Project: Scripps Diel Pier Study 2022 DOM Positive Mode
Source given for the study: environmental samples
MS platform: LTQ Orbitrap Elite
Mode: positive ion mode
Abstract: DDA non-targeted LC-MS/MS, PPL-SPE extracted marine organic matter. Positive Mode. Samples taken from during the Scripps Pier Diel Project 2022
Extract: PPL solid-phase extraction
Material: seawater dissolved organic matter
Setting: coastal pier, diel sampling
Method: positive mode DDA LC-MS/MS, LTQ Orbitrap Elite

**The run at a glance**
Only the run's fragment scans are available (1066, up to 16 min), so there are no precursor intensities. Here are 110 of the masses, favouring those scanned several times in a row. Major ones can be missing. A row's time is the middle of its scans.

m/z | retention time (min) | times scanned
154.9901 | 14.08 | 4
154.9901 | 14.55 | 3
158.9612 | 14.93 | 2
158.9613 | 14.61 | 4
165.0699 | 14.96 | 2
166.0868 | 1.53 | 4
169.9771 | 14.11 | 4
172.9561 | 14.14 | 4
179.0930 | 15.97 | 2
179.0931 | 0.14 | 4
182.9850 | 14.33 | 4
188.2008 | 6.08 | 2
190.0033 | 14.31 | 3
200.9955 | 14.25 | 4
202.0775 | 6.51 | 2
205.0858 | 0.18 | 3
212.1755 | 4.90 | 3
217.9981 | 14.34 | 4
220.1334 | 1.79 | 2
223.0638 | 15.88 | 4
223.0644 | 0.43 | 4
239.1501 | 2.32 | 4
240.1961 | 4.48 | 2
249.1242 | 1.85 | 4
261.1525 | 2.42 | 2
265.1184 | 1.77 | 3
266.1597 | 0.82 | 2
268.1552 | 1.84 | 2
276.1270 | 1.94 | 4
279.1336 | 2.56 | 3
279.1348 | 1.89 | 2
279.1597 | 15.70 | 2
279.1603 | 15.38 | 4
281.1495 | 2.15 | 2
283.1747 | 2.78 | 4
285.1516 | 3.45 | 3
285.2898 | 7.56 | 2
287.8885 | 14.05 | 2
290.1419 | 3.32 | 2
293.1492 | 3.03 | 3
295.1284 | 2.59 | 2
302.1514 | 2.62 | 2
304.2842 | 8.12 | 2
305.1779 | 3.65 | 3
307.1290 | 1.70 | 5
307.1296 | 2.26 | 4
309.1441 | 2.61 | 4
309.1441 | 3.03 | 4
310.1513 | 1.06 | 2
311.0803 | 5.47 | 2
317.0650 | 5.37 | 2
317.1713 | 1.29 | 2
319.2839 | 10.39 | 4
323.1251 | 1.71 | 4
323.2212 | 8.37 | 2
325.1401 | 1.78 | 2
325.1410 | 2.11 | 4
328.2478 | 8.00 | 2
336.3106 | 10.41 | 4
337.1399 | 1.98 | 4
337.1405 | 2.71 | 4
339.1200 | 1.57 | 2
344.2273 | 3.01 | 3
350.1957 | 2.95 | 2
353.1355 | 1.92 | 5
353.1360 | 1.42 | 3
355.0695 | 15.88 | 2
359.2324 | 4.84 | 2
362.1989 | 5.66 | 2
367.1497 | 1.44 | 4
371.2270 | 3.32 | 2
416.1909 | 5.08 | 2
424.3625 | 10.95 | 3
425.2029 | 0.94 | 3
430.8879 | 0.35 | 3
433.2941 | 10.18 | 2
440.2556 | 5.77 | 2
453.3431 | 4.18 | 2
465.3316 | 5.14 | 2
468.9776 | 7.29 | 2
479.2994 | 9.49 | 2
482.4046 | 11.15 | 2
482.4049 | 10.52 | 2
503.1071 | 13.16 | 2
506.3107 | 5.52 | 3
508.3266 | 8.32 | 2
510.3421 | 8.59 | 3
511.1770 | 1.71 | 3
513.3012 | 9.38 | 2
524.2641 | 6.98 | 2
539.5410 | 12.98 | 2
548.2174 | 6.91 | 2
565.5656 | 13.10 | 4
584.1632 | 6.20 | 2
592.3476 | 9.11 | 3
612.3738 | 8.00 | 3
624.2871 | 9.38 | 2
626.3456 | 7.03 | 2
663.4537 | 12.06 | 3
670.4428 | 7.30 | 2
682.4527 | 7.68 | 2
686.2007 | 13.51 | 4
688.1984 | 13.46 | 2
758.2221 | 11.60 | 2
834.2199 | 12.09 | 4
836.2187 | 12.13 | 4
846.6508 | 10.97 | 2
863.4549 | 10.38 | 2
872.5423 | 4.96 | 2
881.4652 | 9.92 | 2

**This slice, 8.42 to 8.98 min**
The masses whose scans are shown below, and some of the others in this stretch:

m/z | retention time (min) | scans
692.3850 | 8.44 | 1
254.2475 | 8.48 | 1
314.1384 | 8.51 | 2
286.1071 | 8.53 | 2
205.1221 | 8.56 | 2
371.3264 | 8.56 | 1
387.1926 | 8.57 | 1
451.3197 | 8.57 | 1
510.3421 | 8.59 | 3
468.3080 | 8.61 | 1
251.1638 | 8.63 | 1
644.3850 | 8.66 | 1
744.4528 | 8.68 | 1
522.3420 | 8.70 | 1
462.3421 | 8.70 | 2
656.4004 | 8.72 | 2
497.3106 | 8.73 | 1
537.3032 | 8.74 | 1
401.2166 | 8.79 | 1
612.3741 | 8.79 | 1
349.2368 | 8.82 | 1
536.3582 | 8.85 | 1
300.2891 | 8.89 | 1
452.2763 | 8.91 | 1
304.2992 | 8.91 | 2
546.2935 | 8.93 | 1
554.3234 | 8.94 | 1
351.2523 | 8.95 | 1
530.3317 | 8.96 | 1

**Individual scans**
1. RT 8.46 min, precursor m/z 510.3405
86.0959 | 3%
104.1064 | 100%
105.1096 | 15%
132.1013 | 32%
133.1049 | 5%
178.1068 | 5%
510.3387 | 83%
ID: [M+H]+ of C28H47NO7; probably LDGCC 18:4, CCC=CCC=CCC=CCC=CCCCCC(=O)OCC(O)COC(OCC[N+](C)(C)C)C(=O)[O-] or a near isomer.
Assigned peaks: 104.1064: C5H14NO+ | 132.1013: C6H14NO2+ | 178.1068: C7H16NO4+ | 510.3387: C28H48NO7+ (precursor)

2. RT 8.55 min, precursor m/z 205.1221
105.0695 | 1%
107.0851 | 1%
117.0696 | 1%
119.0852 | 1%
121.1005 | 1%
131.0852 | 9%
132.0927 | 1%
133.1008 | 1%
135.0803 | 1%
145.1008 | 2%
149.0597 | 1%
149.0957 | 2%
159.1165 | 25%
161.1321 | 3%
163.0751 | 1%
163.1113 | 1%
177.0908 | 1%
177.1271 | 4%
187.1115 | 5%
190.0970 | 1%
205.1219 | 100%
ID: The ion is C13H17O2+.
Assigned peaks: 119.0852: C9H11+ (C4H6O2 lost) | 131.0852: C10H11+ (C3H6O2 lost) | 145.1008: C11H13+ (C2H4O2 lost) | 149.0957: C10H13O+ (C3H4O lost) | 159.1165: C12H15+ (CH2O2 lost) | 161.1321: C12H17+ (CO2 lost) | 163.0751: C10H11O2+ (C3H6 lost) | 163.1113: C11H15O+ (C2H2O lost) | 177.1271: C12H17O+ (CO lost) | 187.1115: C13H15O+ (H2O lost) | 205.1219: C13H17O2+ (precursor)

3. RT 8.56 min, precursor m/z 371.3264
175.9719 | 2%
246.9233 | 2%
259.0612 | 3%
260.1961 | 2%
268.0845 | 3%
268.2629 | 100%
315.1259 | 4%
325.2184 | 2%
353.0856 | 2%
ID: The ion is C21H43N2O3+.
Assigned peaks: 268.2629: C17H34NO+

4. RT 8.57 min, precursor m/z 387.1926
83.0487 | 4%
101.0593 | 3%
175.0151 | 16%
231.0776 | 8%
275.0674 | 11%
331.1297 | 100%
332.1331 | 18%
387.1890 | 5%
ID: Mass differences fit C4H8 to 331.1297. Formula candidates: C19H32O6P+, score 0.53; C24H28NaO3+, score 0.09. Under C19H32O6P+: fragment formulas: 331.1297 C15H24O6P+, 275.0674 C11H16O6P+, 231.0776 C10H16O4P+, 175.0151 C6H8O4P+.

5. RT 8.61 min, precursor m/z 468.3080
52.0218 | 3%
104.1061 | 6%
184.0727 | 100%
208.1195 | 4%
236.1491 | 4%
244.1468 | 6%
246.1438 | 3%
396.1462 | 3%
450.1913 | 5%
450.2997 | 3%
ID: Lipid: LPC 14:0 (C22H46NO7P, [M+H]+).
Assigned peaks: 104.1061: C5H14NO+ | 184.0727: C5H15NO4P+

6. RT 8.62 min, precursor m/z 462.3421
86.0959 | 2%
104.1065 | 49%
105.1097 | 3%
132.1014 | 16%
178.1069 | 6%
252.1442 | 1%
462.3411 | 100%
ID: [M+H]+ of C24H47NO7; a weak lead is LDGCC 14:0, CCCCCCCCCCCCCC(=O)OCC(O)COC(OCC[N+](C)(C)C)C(=O)[O-] or something close to it.
Assigned peaks: 104.1065: C5H14NO+ | 132.1014: C6H14NO2+ | 178.1069: C7H16NO4+ | 462.3411: C24H48NO7+ (precursor)

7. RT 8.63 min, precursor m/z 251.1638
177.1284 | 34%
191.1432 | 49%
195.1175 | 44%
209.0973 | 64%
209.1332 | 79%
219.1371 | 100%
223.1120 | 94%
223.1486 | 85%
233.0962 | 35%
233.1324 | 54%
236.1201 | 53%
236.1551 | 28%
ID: Ion formula probably C15H23O3+. This scan alone may not settle the call.

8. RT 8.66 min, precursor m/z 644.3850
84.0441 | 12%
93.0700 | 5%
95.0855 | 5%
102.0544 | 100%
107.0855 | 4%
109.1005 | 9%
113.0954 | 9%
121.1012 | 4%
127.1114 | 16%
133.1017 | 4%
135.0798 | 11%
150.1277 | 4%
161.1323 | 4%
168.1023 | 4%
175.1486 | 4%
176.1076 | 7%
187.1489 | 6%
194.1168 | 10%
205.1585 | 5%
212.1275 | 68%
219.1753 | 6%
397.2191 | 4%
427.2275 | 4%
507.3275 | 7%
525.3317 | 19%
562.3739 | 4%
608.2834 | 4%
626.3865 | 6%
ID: Fragments with one fitting formula: 135.0798 C9H11O+, 127.1114 C8H15O+, 113.0954 C7H13O+, 109.1005 C8H13+, 102.0544 C4H8NO2+, 95.0855 C7H11+, 93.0700 C7H9+, 84.0441 C4H6NO+.

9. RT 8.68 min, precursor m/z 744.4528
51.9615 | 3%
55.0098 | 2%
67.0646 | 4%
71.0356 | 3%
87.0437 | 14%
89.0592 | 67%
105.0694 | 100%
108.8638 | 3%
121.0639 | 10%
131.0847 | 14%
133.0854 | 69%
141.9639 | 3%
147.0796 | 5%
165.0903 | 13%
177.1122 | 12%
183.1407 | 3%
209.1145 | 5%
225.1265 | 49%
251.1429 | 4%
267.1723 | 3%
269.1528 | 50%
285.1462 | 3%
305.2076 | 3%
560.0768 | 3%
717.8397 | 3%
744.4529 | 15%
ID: Likely formula C38H62O13 ([M+NH4]+, ion C38H66NO13+).
Chance of each structure for C38H62O13 [M+NH4]+: 13% CC(c1ccccc1)c1ccc(OCCOCCOCCOCCOCCOCCOCCOCCOCCOCCOCCOCCO)cc1 (in silico) | 4% OCCOCCOCCOCCOCCOCCOCCOCCOCCOCCOCCOCCOc1ccc(CCc2ccccc2)cc1 (in silico) | 83% something else
Assigned peaks: 87.0437: C4H7O2+ | 89.0592: C4H9O2+ | 105.0694: C8H9+ | 121.0639: C8H9O+ | 131.0847: C10H11+ | 133.0854: C6H13O3+ | 147.0796: C10H11O+ | 165.0903: C10H13O2+ | 177.1122: C8H17O4+ | 225.1265: C16H17O+ | 251.1429: C18H19O+ | 269.1528: C18H21O2+ | 744.4529: C38H66NO13+ (precursor)

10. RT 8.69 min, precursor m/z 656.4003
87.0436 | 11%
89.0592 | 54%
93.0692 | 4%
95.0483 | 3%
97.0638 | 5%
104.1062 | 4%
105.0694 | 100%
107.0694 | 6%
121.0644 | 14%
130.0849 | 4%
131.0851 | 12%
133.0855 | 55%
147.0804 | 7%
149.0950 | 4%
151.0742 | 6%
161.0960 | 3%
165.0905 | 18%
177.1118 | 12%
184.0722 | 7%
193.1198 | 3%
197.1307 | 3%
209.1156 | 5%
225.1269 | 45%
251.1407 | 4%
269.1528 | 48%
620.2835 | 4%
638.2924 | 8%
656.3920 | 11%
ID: Ion formula probably C34H58NO11+.
Chance of each structure for C34H54O11 [M+NH4]+: 6% CC(c1ccccc1)c1ccc(OCCOCCOCCOCCOCCOCCOCCOCCOCCOCCO)cc1 (in silico) | 5% OCCOCCOCCOCCOCCOCCOCCOCCOCCOCCOc1ccc(CCc2ccccc2)cc1 (in silico) | 89% something else
Assigned peaks: 87.0436: C4H7O2+ | 89.0592: C4H9O2+ | 97.0638: C6H9O+ | 105.0694: C8H9+ | 107.0694: C4H11O3+ | 121.0644: C8H9O+ | 131.0851: C10H11+ | 133.0855: C6H13O3+ | 147.0804: C10H11O+ | 149.0950: C10H13O+ | 151.0742: C9H11O2+ | 165.0905: C10H13O2+ | 177.1118: C8H17O4+ | 209.1156: C12H17O3+ | 225.1269: C16H17O+ | 269.1528: C18H21O2+ | 656.3920: C34H58NO11+ (precursor)

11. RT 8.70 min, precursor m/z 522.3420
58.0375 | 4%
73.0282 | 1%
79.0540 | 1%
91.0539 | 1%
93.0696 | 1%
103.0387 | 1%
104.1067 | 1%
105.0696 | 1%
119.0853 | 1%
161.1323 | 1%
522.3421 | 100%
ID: Fragments with one fitting formula: 161.1323 C12H17+, 119.0853 C9H11+, 105.0696 C8H9+, 104.1067 C5H14NO+, 103.0387 C4H7O3+, 93.0696 C7H9+, 91.0539 C7H7+, 79.0540 C6H7+, 73.0282 C3H5O2+.

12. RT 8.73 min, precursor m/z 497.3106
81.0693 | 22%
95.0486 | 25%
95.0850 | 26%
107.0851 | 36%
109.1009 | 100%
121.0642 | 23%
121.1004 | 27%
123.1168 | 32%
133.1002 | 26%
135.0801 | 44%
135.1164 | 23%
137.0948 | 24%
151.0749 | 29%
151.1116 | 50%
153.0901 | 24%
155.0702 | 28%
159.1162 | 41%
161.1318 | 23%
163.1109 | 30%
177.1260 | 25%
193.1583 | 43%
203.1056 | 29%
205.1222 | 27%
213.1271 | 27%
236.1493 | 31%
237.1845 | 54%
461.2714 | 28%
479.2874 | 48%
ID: Ion formula probably C27H45O8+.
Chance of each structure for C27H44O8 [M+H]+: 25% Pregnanediol glucuronide, CC(O)C1CCC2C3CCC4CC(OC5OC(C(=O)O)C(O)C(O)C5O)CCC4(C)C3CCC12C | 75% something else
Assigned peaks: 81.0693: C6H9+ | 95.0486: C6H7O+ | 95.0850: C7H11+ | 107.0851: C8H11+ | 109.1009: C8H13+ | 121.0642: C8H9O+ | 121.1004: C9H13+ | 123.1168: C9H15+ | 133.1002: C10H13+ | 135.0801: C9H11O+ | 135.1164: C10H15+ | 137.0948: C9H13O+ | 151.0749: C9H11O2+ | 151.1116: C10H15O+ | 153.0901: C9H13O2+ | 155.0702: C8H11O3+ | 159.1162: C12H15+ | 161.1318: C12H17+ | 163.1109: C11H15O+ | 177.1260: C12H17O+ | 193.1583: C13H21O+ | 203.1056: C13H15O2+ | 205.1222: C13H17O2+ | 213.1271: C15H17O+ | 237.1845: C15H25O2+

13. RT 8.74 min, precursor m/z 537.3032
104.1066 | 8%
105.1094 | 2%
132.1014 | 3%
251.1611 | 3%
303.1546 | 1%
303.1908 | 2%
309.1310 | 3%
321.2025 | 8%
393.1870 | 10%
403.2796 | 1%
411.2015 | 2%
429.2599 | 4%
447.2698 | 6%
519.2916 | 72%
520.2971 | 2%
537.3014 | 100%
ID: Likely formula C27H46O9 ([M+Na]+, ion C27H46NaO9+).
Assigned peaks: 321.2025: C17H30NaO4+ | 393.1870: C19H30NaO7+ | 429.2599: C24H38NaO5+ | 447.2698: C24H40NaO6+ (C3H6O3 lost) | 519.2916: C27H44NaO8+ (H2O lost) | 537.3014: C27H46NaO9+ (precursor)

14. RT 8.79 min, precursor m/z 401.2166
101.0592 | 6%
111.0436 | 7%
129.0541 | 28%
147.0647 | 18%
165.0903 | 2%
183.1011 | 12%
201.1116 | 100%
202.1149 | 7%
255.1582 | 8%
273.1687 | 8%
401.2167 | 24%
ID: The ion is C20H33O8+.
Assigned peaks: 101.0592: C5H9O2+ | 111.0436: C6H7O2+ | 129.0541: C6H9O3+ | 147.0647: C6H11O4+ | 183.1011: C10H15O3+ | 201.1116: C10H17O4+ | 255.1582: C14H23O4+ | 273.1687: C14H25O5+ | 401.2167: C20H33O8+ (precursor)

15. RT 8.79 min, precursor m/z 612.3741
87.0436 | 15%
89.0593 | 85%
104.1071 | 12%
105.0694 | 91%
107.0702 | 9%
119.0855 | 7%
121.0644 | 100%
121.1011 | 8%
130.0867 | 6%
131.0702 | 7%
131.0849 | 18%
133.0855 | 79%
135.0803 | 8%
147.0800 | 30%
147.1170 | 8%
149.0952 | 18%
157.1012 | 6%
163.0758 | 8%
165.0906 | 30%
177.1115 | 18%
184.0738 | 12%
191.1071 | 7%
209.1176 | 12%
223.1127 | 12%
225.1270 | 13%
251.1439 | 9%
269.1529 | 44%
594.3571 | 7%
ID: Likely formula C32H50O10 ([M+NH4]+, ion C32H54NO10+).
Chance of each structure for C32H50O10 [M+NH4]+: 9% CC(c1ccccc1)c1ccc(OCCOCCOCCOCCOCCOCCOCCOCCOCCO)cc1 (in silico) | 3% OCCOCCOCCOCCOCCOCCOCCOCCOCCOc1ccccc1CCc1ccccc1 (in silico) | 88% something else
Assigned peaks: 87.0436: C4H7O2+ | 89.0593: C4H9O2+ | 105.0694: C8H9+ | 107.0702: C4H11O3+ | 119.0855: C9H11+ | 121.0644: C8H9O+ | 121.1011: C9H13+ | 131.0702: C6H11O3+ | 131.0849: C10H11+ | 133.0855: C6H13O3+ | 135.0803: C9H11O+ | 147.0800: C10H11O+ | 147.1170: C11H15+ | 149.0952: C10H13O+ | 157.1012: C12H13+ | 165.0906: C10H13O2+ | 177.1115: C8H17O4+ | 225.1270: C16H17O+ | 269.1529: C18H21O2+

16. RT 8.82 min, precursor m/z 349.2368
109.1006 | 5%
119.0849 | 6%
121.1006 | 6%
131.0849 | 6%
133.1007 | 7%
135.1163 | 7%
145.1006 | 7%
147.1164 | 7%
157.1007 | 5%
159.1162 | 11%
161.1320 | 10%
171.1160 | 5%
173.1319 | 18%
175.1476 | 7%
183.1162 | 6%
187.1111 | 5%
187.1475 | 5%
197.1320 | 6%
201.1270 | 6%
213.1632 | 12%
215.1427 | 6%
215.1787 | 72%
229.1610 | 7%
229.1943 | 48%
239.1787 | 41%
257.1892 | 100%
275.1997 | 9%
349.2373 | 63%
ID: The ion is C21H33O4+.
Assigned peaks: 109.1006: C8H13+ | 119.0849: C9H11+ | 121.1006: C9H13+ | 131.0849: C10H11+ | 133.1007: C10H13+ | 135.1163: C10H15+ | 145.1006: C11H13+ | 147.1164: C11H15+ | 157.1007: C12H13+ | 159.1162: C12H15+ | 161.1320: C12H17+ | 171.1160: C13H15+ | 173.1319: C13H17+ | 175.1476: C13H19+ | 183.1162: C14H15+ | 187.1111: C13H15O+ | 187.1475: C14H19+ | 201.1270: C14H17O+ | 213.1632: C16H21+ | 215.1427: C15H19O+ | 215.1787: C16H23+ | 229.1943: C17H25+ | 239.1787: C18H23+ | 257.1892: C18H25O+ (C3H8O3 lost) | 275.1997: C18H27O2+ (C3H6O2 lost) | 349.2373: C21H33O4+ (precursor)

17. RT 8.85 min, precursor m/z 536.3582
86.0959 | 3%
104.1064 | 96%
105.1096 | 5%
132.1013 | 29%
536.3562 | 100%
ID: Formula candidates: C30H50NO7+, score 0.65. Top candidate: [M+H]+ of C30H49NO7. Under C30H50NO7+: assigned ions: 132.1013 C6H14NO2+, 104.1064 C5H14NO+.

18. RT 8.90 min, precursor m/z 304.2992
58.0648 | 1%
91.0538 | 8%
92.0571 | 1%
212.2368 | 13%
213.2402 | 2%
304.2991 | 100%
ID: Benzododecinium, CCCCCCCCCCCC[N+](C)(C)Cc1ccccc1 or a close isomer (C21H38N, [M]+). Likely class: Benzene and substituted derivatives.
Assigned peaks: 58.0648: C3H8N+ | 91.0538: C7H7+ | 212.2368: C14H30N+ (C7H8 lost) | 304.2991: C21H38N+ (precursor)

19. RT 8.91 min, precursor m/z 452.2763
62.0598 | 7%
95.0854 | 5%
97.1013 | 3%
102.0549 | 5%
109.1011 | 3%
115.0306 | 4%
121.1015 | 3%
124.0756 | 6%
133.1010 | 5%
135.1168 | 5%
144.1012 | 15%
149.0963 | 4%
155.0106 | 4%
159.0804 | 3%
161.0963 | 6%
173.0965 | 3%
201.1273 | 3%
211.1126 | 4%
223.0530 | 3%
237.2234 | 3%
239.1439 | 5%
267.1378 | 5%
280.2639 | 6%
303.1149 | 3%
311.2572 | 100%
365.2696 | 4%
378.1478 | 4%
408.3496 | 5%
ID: LPE 16:1, C21H42NO7P, [M+H]+; lysophosphatidylethanolamine by its class-specific fragments.
Assigned peaks: 62.0598: C2H8NO+ | 95.0854: C7H11+ | 102.0549: C4H8NO2+ | 124.0756: C7H10NO+ | 133.1010: C10H13+ | 135.1168: C10H15+ | 144.1012: C7H14NO2+ | 155.0106: C3H8O5P+ | 161.0963: C11H13O+ | 311.2572: C19H35O3+

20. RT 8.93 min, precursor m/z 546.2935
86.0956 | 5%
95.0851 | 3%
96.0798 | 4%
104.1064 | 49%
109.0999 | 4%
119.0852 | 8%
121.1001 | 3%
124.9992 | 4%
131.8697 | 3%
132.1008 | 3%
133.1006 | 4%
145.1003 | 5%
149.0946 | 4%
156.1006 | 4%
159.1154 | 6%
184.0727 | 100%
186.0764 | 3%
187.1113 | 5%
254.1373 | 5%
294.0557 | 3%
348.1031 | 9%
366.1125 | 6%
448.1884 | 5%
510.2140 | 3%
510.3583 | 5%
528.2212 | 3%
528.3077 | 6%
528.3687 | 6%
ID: Fragments with one fitting formula: 119.0852 C9H11+, 104.1064 C5H14NO+.

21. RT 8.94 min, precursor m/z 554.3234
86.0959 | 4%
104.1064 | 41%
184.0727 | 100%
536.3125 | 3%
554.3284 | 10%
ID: lysophosphatidylcholine; LPC 21:6; C29H48NO7P; [M+H]+.
Assigned peaks: 86.0959: C5H12N+ | 104.1064: C5H14NO+ | 184.0727: C5H15NO4P+ | 554.3284: C29H49NO7P+ (precursor)

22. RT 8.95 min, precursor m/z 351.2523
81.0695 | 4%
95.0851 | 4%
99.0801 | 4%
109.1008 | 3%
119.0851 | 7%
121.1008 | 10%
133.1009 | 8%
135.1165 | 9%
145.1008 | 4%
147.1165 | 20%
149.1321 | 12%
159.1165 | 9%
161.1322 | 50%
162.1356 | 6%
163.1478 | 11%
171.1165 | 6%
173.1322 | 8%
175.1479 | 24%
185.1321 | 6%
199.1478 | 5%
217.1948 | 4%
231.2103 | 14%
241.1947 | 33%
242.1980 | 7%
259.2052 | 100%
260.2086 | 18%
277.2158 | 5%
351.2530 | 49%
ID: Probably MG 18:4, C21H34O4, as [M+H]+.
Assigned peaks: 119.0851: C9H11+ | 121.1008: C9H13+ | 133.1009: C10H13+ | 135.1165: C10H15+ | 145.1008: C11H13+ | 147.1165: C11H15+ | 149.1321: C11H17+ | 159.1165: C12H15+ | 161.1322: C12H17+ | 163.1478: C12H19+ | 171.1165: C13H15+ | 173.1322: C13H17+ | 175.1479: C13H19+ | 185.1321: C14H17+ | 217.1948: C16H25+ | 231.2103: C17H27+ | 241.1947: C18H25+ | 259.2052: C18H27O+ (C3H8O3 lost) | 277.2158: C18H29O2+ (C3H6O2 lost) | 351.2530: C21H35O4+ (precursor)

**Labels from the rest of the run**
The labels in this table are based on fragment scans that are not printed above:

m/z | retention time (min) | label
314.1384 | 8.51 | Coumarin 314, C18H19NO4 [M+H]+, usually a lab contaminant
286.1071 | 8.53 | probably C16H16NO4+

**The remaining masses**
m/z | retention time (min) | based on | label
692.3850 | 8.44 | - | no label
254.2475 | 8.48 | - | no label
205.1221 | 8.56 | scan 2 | C13H17O2+
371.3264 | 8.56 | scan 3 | C21H43N2O3+
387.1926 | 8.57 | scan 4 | no label
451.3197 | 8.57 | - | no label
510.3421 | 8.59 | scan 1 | likely LDGCC 18:4 or an isomer, C28H47NO7 [M+H]+
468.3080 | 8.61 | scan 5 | LPC 14:0, C22H46NO7P [M+H]+
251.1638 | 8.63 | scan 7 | tentatively C15H23O3+
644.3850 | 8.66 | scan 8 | no label
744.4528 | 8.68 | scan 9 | probably C38H62O13 [M+NH4]+
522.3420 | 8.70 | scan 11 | no label
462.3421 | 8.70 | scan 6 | tentatively LDGCC 14:0 or an isomer, C24H47NO7 [M+H]+
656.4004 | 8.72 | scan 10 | tentatively C34H58NO11+
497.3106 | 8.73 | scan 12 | tentatively C27H45O8+
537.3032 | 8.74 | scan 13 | probably C27H46O9 [M+Na]+
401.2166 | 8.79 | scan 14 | C20H33O8+
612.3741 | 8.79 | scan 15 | probably C32H50O10 [M+NH4]+
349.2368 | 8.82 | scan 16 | C21H33O4+
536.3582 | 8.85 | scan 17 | no label
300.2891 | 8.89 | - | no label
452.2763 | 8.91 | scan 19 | LPE 16:1, C21H42NO7P [M+H]+
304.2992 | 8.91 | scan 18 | Benzododecinium or an isomer, C21H38N [M]+, usually a lab contaminant
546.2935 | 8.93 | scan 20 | no label
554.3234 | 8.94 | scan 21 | LPC 21:6, C29H48NO7P [M+H]+
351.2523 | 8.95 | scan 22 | likely MG 18:4, C21H34O4 [M+H]+
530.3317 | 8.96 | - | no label